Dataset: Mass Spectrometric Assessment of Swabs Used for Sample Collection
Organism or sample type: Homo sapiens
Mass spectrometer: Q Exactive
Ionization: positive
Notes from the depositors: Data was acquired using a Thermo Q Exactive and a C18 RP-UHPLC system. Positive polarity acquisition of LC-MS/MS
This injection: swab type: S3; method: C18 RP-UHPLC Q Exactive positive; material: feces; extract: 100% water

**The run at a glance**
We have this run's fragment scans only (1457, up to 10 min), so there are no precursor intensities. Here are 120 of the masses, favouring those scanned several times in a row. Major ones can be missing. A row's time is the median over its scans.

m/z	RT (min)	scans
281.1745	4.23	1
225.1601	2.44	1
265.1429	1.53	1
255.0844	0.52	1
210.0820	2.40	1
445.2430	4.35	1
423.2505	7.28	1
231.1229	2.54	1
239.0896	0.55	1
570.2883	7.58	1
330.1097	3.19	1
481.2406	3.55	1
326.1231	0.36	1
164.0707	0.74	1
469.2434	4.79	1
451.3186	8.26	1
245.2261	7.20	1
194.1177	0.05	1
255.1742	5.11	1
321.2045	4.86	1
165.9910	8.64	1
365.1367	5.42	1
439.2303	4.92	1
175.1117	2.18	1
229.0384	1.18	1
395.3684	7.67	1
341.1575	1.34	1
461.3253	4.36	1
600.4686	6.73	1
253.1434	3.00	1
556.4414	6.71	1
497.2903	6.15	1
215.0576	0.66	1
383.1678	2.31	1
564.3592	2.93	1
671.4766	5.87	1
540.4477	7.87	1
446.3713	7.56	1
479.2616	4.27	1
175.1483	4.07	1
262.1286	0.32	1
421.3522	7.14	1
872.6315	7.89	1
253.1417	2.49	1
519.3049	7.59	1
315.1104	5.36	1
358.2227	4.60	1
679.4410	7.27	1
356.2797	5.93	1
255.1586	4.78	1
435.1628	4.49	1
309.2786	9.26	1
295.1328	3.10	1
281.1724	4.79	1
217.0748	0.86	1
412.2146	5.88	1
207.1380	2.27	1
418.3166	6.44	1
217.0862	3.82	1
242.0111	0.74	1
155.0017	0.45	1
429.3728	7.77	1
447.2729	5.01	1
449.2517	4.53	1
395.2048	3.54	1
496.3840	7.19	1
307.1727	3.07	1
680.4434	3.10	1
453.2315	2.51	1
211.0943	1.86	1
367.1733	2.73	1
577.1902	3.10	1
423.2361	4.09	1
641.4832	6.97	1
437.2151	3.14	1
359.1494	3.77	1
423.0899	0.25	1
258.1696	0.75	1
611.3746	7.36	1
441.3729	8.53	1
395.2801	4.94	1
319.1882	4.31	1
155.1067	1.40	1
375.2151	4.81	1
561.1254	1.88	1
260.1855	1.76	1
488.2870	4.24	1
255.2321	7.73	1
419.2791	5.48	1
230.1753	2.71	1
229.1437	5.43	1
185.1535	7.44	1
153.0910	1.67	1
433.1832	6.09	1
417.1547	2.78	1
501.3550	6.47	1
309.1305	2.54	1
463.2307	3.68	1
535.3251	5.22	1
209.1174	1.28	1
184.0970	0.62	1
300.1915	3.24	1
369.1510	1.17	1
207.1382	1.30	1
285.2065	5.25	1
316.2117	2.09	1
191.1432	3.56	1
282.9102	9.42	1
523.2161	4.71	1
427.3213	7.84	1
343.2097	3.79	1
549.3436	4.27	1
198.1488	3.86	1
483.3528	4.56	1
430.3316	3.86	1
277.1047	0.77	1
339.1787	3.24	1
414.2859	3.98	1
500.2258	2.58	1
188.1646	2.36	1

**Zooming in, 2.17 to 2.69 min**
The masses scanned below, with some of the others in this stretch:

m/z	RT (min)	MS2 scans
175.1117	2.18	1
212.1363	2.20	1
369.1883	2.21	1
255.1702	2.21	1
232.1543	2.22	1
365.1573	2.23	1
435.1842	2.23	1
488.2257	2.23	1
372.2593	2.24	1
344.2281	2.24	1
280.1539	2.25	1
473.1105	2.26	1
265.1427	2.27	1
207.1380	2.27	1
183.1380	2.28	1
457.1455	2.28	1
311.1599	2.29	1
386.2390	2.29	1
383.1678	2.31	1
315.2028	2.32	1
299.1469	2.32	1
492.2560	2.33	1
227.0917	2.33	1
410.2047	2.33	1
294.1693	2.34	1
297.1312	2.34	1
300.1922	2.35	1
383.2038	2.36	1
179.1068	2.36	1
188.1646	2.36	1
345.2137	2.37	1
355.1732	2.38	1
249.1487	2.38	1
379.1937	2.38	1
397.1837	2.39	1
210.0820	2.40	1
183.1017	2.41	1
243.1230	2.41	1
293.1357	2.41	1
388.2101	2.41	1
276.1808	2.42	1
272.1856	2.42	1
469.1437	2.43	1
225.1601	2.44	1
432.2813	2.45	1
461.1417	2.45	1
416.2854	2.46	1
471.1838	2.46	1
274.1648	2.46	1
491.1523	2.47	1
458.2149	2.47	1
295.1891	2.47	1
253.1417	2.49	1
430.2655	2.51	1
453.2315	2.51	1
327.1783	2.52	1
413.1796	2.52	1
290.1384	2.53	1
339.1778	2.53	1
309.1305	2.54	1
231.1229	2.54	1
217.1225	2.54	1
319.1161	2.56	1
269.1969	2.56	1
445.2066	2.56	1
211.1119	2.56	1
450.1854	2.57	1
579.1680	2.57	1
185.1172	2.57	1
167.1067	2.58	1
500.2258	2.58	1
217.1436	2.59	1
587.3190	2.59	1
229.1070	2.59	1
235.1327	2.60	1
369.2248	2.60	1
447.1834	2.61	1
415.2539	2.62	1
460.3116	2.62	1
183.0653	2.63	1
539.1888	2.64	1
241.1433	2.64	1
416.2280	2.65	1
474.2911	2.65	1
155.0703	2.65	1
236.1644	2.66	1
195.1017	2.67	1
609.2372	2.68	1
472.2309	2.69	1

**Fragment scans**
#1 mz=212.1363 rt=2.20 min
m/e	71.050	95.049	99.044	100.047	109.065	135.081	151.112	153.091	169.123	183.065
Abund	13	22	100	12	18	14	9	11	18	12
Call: Composition C12H19O3+; not identified further. What was isolated is the M+1 isotope of that ion. Confidence 0.98.

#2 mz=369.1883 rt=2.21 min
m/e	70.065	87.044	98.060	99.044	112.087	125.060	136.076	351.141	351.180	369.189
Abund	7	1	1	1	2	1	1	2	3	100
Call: By mass alone: 136.076 C8H10NO+, 125.060 C7H9O2+, 112.087 C5H10N3+, 99.044 C5H7O2+, 98.060 C5H8NO+, 87.044 C4H7O2+, 70.065 C4H8N+. Often a marker: 70.065 (proline immonium); isomers are possible.

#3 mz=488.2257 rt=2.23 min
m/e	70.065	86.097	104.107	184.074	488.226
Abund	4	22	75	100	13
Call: By mass alone: 104.107 C5H14NO+, 86.097 C5H12N+. Often a marker: 104.107 (choline); isomers are possible.

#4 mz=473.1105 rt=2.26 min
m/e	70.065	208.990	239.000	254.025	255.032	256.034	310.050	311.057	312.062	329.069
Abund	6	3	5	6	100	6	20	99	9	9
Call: Precursor loses C6H10O5 to 311.057. By mass alone: 70.065 C4H8N+.

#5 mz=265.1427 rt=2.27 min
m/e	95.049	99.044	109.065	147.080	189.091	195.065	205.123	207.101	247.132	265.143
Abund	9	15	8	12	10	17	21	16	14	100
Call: Composition C15H21O4+; not identified further. Confidence 1.00.
Assigned peaks:
- 265.143: C15H21O4+ (precursor)
- 247.132: C15H19O3+
- 207.101: C12H15O3+
- 205.123: C13H17O2+
- 195.065: C10H11O4+
- 189.091: C12H13O2+
- 147.080: C10H11O+
- 109.065: C7H9O+
- 99.044: C5H7O2+
- 95.049: C6H7O+

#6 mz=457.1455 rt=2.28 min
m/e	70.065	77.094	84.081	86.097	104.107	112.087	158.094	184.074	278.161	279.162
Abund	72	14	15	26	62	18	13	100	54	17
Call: Ranked ion formulas (unconfirmed): C19H26N6NaO2S2+, score 0.33. By mass alone: 112.087 C5H10N3+, 104.107 C5H14NO+, 86.097 C5H12N+, 84.081 C5H10N+, 70.065 C4H8N+. Often a marker: 104.107 (choline), 84.081 (lysine or pipecolate immonium), 70.065 (proline immonium); isomers are possible.

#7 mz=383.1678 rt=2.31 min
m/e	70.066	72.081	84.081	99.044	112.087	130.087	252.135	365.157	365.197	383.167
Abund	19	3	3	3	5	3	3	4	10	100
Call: Precursor loses H2O to 365.157. By mass alone: 130.087 C6H12NO2+, 112.087 C5H10N3+, 99.044 C5H7O2+, 84.081 C5H10N+, 72.081 C4H10N+, 70.066 C4H8N+. Often a marker: 84.081 (lysine or pipecolate immonium), 70.066 (proline immonium); isomers are possible.

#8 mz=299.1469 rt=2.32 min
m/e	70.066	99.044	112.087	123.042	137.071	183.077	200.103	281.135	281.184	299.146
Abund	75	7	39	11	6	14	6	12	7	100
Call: Ranked ion formulas (unconfirmed): C11H19N6O4+, score 0.54. The first would be C11H18N6O4 as [M+H]+. Under C11H19N6O4+: fragment formulas: 281.135 C11H17N6O3+, 200.103 C8H14N3O3+, 183.077 C8H11N2O3+, 137.071 C7H9N2O+, 112.087 C5H10N3+, 99.044 C5H7O2+, 70.066 C4H8N+.

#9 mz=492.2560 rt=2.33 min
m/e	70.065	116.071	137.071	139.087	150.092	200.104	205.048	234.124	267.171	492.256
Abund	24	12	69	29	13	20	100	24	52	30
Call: By mass alone: 150.092 C9H12NO+, 139.087 C7H11N2O+, 137.071 C7H9N2O+, 116.071 C5H10NO2+, 70.065 C4H8N+. Often a marker: 70.065 (proline immonium); isomers are possible.

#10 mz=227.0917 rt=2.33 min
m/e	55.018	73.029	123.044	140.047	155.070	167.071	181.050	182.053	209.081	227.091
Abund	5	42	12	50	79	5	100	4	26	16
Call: [M+H]+ of C11H14O5, probably COc1cc(C(=O)CCO)cc(OC)c1O. Confidence 0.73. Likely class: Organooxygen compounds.
Candidates for C11H14O5 [M+H]+, with the chance of each:
- COc1cc(C(=O)CCO)cc(OC)c1O (0.73)
- something else (0.27)
Assigned peaks:
- 227.091: C11H15O5+ (precursor)
- 209.081: C11H13O4+
- 181.050: C9H9O4+
- 167.071: C9H11O3+
- 155.070: C8H11O3+ (piece *c1cc(OC)c(O)c(OC)c1)
- 140.047: C7H8O3+•
- 123.044: C7H7O2+
- 73.029: C3H5O2+
- 55.018: C3H3O+

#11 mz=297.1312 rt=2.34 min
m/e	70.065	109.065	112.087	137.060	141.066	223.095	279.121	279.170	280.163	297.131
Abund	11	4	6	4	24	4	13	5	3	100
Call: Precursor loses H2O to 279.121. By mass alone: 141.066 C6H9N2O2+, 112.087 C5H10N3+, 109.065 C7H9O+, 70.065 C4H8N+. Often a marker: 70.065 (proline immonium); isomers are possible.

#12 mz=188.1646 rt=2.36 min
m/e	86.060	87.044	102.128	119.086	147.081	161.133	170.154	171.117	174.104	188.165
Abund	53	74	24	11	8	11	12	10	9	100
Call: Likely formula C10H21NO2 ([M+H]+, ion C10H22NO2+). This scan alone may not settle the call. Confidence 0.91.
Assigned peaks:
- 188.165: C10H22NO2+ (precursor)
- 170.154: C10H20NO+
- 102.128: C6H16N+
- 87.044: C4H7O2+
- 86.060: C4H8NO+

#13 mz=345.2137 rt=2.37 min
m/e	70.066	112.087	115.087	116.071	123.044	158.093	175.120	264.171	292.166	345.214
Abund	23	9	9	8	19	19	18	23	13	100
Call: Best ion formula, uncertain: C15H29N4O5+. This scan alone may not settle the call. Confidence 0.71.
Candidates for C15H28N4O5 [M+H]+, with the chance of each:
- N=C(N)NCCCC(NC(=O)CCCCCCCC(=O)O)C(=O)O (in silico) (0.11)
- something else (0.89)
Assigned peaks:
- 345.214: C15H29N4O5+ (precursor)
- 292.166: C15H22N3O3+
- 264.171: C14H22N3O2+
- 175.120: C6H15N4O2+
- 158.093: C6H12N3O2+
- 123.044: C7H7O2+
- 116.071: C5H10NO2+
- 115.087: C5H11N2O+
- 112.087: C5H10N3+
- 70.066: C4H8N+

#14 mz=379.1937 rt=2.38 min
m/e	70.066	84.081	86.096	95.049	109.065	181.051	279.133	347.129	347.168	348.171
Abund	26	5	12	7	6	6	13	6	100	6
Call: Precursor loses CH4O to 347.168. By mass alone: 109.065 C7H9O+, 95.049 C6H7O+, 86.096 C5H12N+, 84.081 C5H10N+, 70.066 C4H8N+. Often a marker: 70.066 (proline immonium); isomers are possible.

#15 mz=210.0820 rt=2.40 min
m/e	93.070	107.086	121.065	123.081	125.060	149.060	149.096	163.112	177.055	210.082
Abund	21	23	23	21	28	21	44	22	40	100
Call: By mass alone: 163.112 C11H15O+, 149.096 C10H13O+.

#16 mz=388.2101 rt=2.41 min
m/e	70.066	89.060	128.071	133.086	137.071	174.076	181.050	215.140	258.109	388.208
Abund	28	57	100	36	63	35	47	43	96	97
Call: By mass alone: 137.071 C7H9N2O+, 133.086 C6H13O3+, 128.071 C6H10NO2+, 89.060 C4H9O2+, 70.066 C4H8N+. Often a marker: 133.086 (polyethylene glycol unit), 89.060 (polyethylene glycol unit), 70.066 (proline immonium); isomers are possible.

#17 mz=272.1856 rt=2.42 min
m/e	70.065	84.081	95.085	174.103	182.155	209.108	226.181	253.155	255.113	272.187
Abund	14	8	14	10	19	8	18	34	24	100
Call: Best ion formula, uncertain: C14H26NO4+. Confidence 0.86.
Assigned peaks:
- 272.187: C14H26NO4+ (precursor)
- 226.181: C13H24NO2+
- 182.155: C11H20NO+
- 95.085: C7H11+
- 84.081: C5H10N+
- 70.065: C4H8N+

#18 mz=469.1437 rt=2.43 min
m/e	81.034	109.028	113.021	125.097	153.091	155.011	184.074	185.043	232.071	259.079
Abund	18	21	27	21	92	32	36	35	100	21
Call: By mass alone: 125.097 C8H13O+, 109.028 C6H5O2+, 81.034 C5H5O+.

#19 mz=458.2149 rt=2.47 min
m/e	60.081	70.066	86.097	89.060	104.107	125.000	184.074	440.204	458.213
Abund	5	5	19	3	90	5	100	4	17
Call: A weak lead: LPC 10:1;O3, C18H36NO10P, [M+H]+. Confidence 0.81.
Assigned peaks:
- 458.213: C18H37NO10P+ (precursor)
- 184.074: C5H15NO4P+
- 125.000: C2H6O4P+
- 104.107: C5H14NO+
- 86.097: C5H12N+
- 70.066: C4H8N+
- 60.081: C3H10N+

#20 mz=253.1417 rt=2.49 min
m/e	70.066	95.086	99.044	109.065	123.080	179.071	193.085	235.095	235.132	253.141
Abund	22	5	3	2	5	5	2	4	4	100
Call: Precursor loses H2O to 235.132. By mass alone: 123.080 C8H11O+, 109.065 C7H9O+, 99.044 C5H7O2+, 95.086 C7H11+, 70.066 C4H8N+. Often a marker: 70.066 (proline immonium); isomers are possible.

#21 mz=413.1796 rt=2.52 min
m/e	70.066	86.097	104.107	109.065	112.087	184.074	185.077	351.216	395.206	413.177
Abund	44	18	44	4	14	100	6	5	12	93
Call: By mass alone: 112.087 C5H10N3+, 104.107 C5H14NO+, 86.097 C5H12N+, 70.066 C4H8N+. Often a marker: 104.107 (choline), 70.066 (proline immonium); isomers are possible.

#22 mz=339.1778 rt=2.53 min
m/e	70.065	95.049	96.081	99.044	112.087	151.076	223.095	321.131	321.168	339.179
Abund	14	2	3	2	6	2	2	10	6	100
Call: Precursor loses H2O to 321.168. By mass alone: 112.087 C5H10N3+, 99.044 C5H7O2+, 96.081 C6H10N+, 95.049 C6H7O+, 70.065 C4H8N+. Often a marker: 70.065 (proline immonium); isomers are possible.

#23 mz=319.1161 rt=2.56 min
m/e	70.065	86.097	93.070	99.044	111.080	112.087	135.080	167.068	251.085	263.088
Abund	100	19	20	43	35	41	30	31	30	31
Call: By mass alone: 112.087 C5H10N3+, 99.044 C5H7O2+, 93.070 C7H9+, 86.097 C5H12N+, 70.065 C4H8N+. Often a marker: 86.097 (leucine or isoleucine immonium), 70.065 (proline immonium); isomers are possible.

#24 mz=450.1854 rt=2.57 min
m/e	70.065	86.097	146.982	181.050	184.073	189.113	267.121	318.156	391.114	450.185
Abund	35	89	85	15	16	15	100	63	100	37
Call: A weak lead: LPC 9:1;O2, C17H34NO9P, [M+Na]+. Confidence 0.69.
Assigned peaks:
- 450.185: C17H34NNaO9P+ (precursor)
- 391.114: C14H25NaO9P+
- 267.121: C12H20NaO5+
- 189.113: C9H17O4+
- 181.050: C9H9O4+
- 146.982: C2H5NaO4P+
- 86.097: C5H12N+
- 70.065: C4H8N+

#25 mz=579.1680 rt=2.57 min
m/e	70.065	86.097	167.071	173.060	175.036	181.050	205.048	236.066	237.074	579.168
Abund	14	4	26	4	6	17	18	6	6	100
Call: By mass alone: 167.071 C9H11O3+, 86.097 C5H12N+, 70.065 C4H8N+. Often a marker: 70.065 (proline immonium); isomers are possible.

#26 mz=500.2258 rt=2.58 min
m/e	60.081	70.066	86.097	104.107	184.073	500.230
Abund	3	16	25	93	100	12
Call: Best ion formula, uncertain: C20H39NO11P+. Confidence 0.51. Likely class: Glycerophospholipids.
Assigned peaks:
- 500.230: C20H39NO11P+ (precursor)
- 184.073: C5H15NO4P+
- 104.107: C5H14NO+
- 86.097: C5H12N+
- 70.066: C4H8N+

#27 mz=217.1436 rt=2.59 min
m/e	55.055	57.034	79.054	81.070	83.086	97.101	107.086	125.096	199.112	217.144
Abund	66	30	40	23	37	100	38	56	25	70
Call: A weak lead: MG 8:0;O, C11H22O5, [M+H-H2O]+. Confidence 0.76.
Assigned peaks:
- 217.144: C11H21O4+ (precursor)
- 125.096: C8H13O+
- 107.086: C8H11+
- 97.101: C7H13+
- 83.086: C6H11+
- 81.070: C6H9+
- 79.054: C6H7+
- 57.034: C3H5O+
- 55.055: C4H7+

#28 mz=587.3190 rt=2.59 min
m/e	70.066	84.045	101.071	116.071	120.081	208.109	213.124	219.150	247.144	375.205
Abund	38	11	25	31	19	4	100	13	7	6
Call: Likely formula C29H42N6O7 ([M+H]+, ion C29H43N6O7+). Confidence 0.99. Likely class: Polypeptides.
Candidates for C29H42N6O7 [M+H]+, with the chance of each:
- CC(C)C(NC(=O)C(N)Cc1ccccc1)C(=O)NC(CCC(N)=O)C(=O)N1CCCC1C(=O)N1CCCC1C(=O)O (in silico) (0.15)
- something else (0.85)
Assigned peaks:
- 247.144: C14H19N2O2+
- 219.150: C13H19N2O+
- 213.124: C10H17N2O3+
- 120.081: C8H10N+
- 116.071: C5H10NO2+
- 101.071: C4H9N2O+
- 84.045: C4H6NO+
- 70.066: C4H8N+

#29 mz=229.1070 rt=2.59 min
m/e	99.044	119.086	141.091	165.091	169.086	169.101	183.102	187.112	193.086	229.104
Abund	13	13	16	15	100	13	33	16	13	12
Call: Likely formula C11H16O5 ([M+H]+, ion C11H17O5+). Confidence 0.91.
Assigned peaks:
- 193.086: C11H13O3+
- 183.102: C10H15O3+
- 169.086: C9H13O3+
- 165.091: C10H13O2+
- 141.091: C8H13O2+
- 119.086: C9H11+
- 99.044: C5H7O2+

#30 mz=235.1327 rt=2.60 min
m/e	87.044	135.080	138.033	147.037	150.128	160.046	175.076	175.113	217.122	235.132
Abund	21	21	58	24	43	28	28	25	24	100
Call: Precursor loses H2O to 217.122, C2H4O2 to 175.113. By mass alone: 135.080 C9H11O+, 87.044 C4H7O2+.

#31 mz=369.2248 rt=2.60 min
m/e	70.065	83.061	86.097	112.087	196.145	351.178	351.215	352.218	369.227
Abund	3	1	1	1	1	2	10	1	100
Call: Ranked ion formulas (unconfirmed): C16H29N6O4+, score 0.84. The first would be C16H28N6O4 as [M+H]+. Under C16H29N6O4+: peaks explained: 351.215 C16H27N6O3+, 196.145 C10H18N3O+, 112.087 C5H10N3+, 86.097 C5H12N+, 83.061 C4H7N2+, 70.065 C4H8N+. Precursor loses H2O to 351.215.

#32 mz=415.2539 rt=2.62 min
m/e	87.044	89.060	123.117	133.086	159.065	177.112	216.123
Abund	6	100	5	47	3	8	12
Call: Level 3: C18H38O10 | [M+H]+ | Nonaethylene glycol or isomer | OCCOCCOCCOCCOCCOCCOCCOCCOCCO. Belongs to Organic oxygen compounds / Organooxygen compounds.
Assigned peaks:
- 177.112: C8H17O4+
- 133.086: C6H13O3+
- 89.060: C4H9O2+
- 87.044: C4H7O2+

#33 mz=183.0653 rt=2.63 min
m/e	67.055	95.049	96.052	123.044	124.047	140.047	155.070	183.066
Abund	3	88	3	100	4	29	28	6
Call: Syringaldehyde, C9H10O4, [M+H]+, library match (level 2). SMILES COc1cc(C=O)cc(OC)c1O. Compound class: Phenols.
Assigned peaks:
- 183.066: C9H11O4+ (precursor)
- 155.070: C8H11O3+
- 140.047: C7H8O3+•
- 123.044: C7H7O2+
- 95.049: C6H7O+
- 67.055: C5H7+

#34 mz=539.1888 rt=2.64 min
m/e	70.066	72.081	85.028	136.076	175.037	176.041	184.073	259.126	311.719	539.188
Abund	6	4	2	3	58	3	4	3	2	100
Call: By mass alone: 136.076 C8H10NO+, 72.081 C4H10N+, 70.066 C4H8N+.

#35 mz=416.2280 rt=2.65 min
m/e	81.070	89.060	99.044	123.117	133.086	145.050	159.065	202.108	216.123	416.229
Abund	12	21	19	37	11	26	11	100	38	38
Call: Likely formula C20H33NO8 ([M+H]+, ion C20H34NO8+). Confidence 0.95.
Assigned peaks:
- 416.229: C20H34NO8+ (precursor)
- 216.123: C10H18NO4+
- 202.108: C9H16NO4+
- 159.065: C7H11O4+
- 145.050: C6H9O4+
- 133.086: C6H13O3+
- 123.117: C9H15+
- 99.044: C5H7O2+
- 89.060: C4H9O2+
- 81.070: C6H9+

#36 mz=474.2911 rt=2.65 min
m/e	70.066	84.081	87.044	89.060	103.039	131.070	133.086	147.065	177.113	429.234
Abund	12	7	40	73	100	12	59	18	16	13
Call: Likely formula C20H40O11 ([M+NH4]+, ion C20H44NO11+). Confidence 0.96.
Candidates for C20H40O11 [M+NH4]+, with the chance of each:
- CCOC(=O)COCCOCCOCCOCCOCCOCCOCCOCCO (in silico) (0.19)
- something else (0.81)
Assigned peaks:
- 429.234: C18H37O11+
- 177.113: C8H17O4+
- 147.065: C6H11O4+
- 133.086: C6H13O3+
- 131.070: C6H11O3+
- 103.039: C4H7O3+
- 89.060: C4H9O2+
- 87.044: C4H7O2+

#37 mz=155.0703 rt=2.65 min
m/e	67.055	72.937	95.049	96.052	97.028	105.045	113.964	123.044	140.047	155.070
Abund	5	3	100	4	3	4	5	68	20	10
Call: Composition C8H11O3+; not identified further. Possibly formed in the source. Confidence 1.00.
Assigned peaks:
- 155.070: C8H11O3+ (precursor)
- 140.047: C7H8O3+•
- 123.044: C7H7O2+
- 95.049: C6H7O+
- 67.055: C5H7+

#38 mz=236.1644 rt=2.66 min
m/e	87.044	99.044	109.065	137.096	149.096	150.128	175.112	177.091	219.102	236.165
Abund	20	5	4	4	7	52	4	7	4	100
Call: Composition C14H22NO2+; not identified further. Confidence 0.99.
Assigned peaks:
- 236.165: C14H22NO2+ (precursor)
- 177.091: C11H13O2+
- 175.112: C12H15O+
- 150.128: C10H16N+
- 149.096: C10H13O+
- 137.096: C9H13O+
- 109.065: C7H9O+
- 99.044: C5H7O2+
- 87.044: C4H7O2+

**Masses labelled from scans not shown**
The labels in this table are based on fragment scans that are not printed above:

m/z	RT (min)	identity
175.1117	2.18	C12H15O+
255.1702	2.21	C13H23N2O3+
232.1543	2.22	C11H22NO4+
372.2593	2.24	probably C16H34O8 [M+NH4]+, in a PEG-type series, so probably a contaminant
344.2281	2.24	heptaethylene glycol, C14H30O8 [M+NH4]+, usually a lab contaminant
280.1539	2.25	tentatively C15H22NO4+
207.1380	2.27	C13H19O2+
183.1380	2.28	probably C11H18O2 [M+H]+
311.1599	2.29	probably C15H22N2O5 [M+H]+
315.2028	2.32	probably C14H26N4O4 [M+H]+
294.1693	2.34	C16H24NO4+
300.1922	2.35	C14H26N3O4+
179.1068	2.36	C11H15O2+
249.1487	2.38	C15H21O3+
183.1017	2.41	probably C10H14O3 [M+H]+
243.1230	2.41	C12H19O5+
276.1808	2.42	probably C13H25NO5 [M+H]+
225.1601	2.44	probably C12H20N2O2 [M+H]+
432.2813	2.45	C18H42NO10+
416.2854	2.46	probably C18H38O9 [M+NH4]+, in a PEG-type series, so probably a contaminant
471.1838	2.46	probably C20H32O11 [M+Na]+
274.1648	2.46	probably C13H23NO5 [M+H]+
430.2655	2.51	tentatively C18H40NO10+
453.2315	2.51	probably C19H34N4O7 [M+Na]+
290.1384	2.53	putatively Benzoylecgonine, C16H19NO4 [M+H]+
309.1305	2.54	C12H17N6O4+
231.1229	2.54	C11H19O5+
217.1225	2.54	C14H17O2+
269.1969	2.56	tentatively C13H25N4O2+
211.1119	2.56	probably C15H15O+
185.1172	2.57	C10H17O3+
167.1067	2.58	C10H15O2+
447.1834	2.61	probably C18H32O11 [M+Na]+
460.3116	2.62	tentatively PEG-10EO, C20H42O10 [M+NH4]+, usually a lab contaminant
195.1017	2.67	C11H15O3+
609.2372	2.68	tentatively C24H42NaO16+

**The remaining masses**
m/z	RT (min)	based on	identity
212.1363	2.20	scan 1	perhaps an isotope peak of C12H19O3+
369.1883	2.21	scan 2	not assigned
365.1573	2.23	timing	probably [M+K]+ of the molecule that gives 344.2281 (heptaethylene glycol), usually a lab contaminant
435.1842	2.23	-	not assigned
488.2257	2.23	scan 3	not assigned
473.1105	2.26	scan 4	not assigned
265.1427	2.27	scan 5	C15H21O4+
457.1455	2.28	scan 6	not assigned
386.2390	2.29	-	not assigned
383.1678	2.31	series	probably a PEG-type polymer or detergent, in a series with steps of C2H4O
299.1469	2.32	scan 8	not assigned
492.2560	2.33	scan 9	not assigned
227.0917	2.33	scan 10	likely COc1cc(C(=O)CCO)cc(OC)c1O, C11H14O5 [M+H]+
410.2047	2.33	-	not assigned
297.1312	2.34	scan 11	not assigned
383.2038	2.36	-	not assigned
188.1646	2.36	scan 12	probably C10H21NO2 [M+H]+
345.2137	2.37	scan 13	tentatively C15H29N4O5+
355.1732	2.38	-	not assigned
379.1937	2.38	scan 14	not assigned
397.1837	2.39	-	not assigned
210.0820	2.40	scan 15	not assigned
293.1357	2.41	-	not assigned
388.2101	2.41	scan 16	not assigned
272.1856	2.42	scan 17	tentatively C14H26NO4+
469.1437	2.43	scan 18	not assigned
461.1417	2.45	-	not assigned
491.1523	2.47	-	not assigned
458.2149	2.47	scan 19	tentatively LPC 10:1;O3, C18H36NO10P [M+H]+
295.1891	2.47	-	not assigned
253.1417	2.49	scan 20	not assigned
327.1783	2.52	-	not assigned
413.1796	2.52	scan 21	not assigned
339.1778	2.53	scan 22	not assigned
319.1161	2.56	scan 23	not assigned
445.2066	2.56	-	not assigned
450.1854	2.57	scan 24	tentatively LPC 9:1;O2, C17H34NO9P [M+Na]+
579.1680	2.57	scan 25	not assigned
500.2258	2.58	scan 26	tentatively C20H39NO11P+
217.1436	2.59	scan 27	tentatively MG 8:0;O, C11H22O5 [M+H-H2O]+
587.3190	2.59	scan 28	probably C29H42N6O7 [M+H]+
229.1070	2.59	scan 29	probably C11H16O5 [M+H]+
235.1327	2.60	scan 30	not assigned
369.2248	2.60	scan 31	not assigned
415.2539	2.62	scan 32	tentatively Nonaethylene glycol or an isomer, C18H38O10 [M+H]+, usually a lab contaminant
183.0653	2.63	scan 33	putatively Syringaldehyde, C9H10O4 [M+H]+
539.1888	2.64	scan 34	not assigned
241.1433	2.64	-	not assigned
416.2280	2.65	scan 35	probably C20H33NO8 [M+H]+
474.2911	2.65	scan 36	probably C20H40O11 [M+NH4]+
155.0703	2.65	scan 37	C8H11O3+
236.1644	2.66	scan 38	C14H22NO2+
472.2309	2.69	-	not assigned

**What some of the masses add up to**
- At 2.24 min, 2 masses probably come from one molecule, heptaethylene glycol (C14H30O8), usually a lab contaminant: 344.2281 [M+NH4]+ and 365.1573 [M+K]+.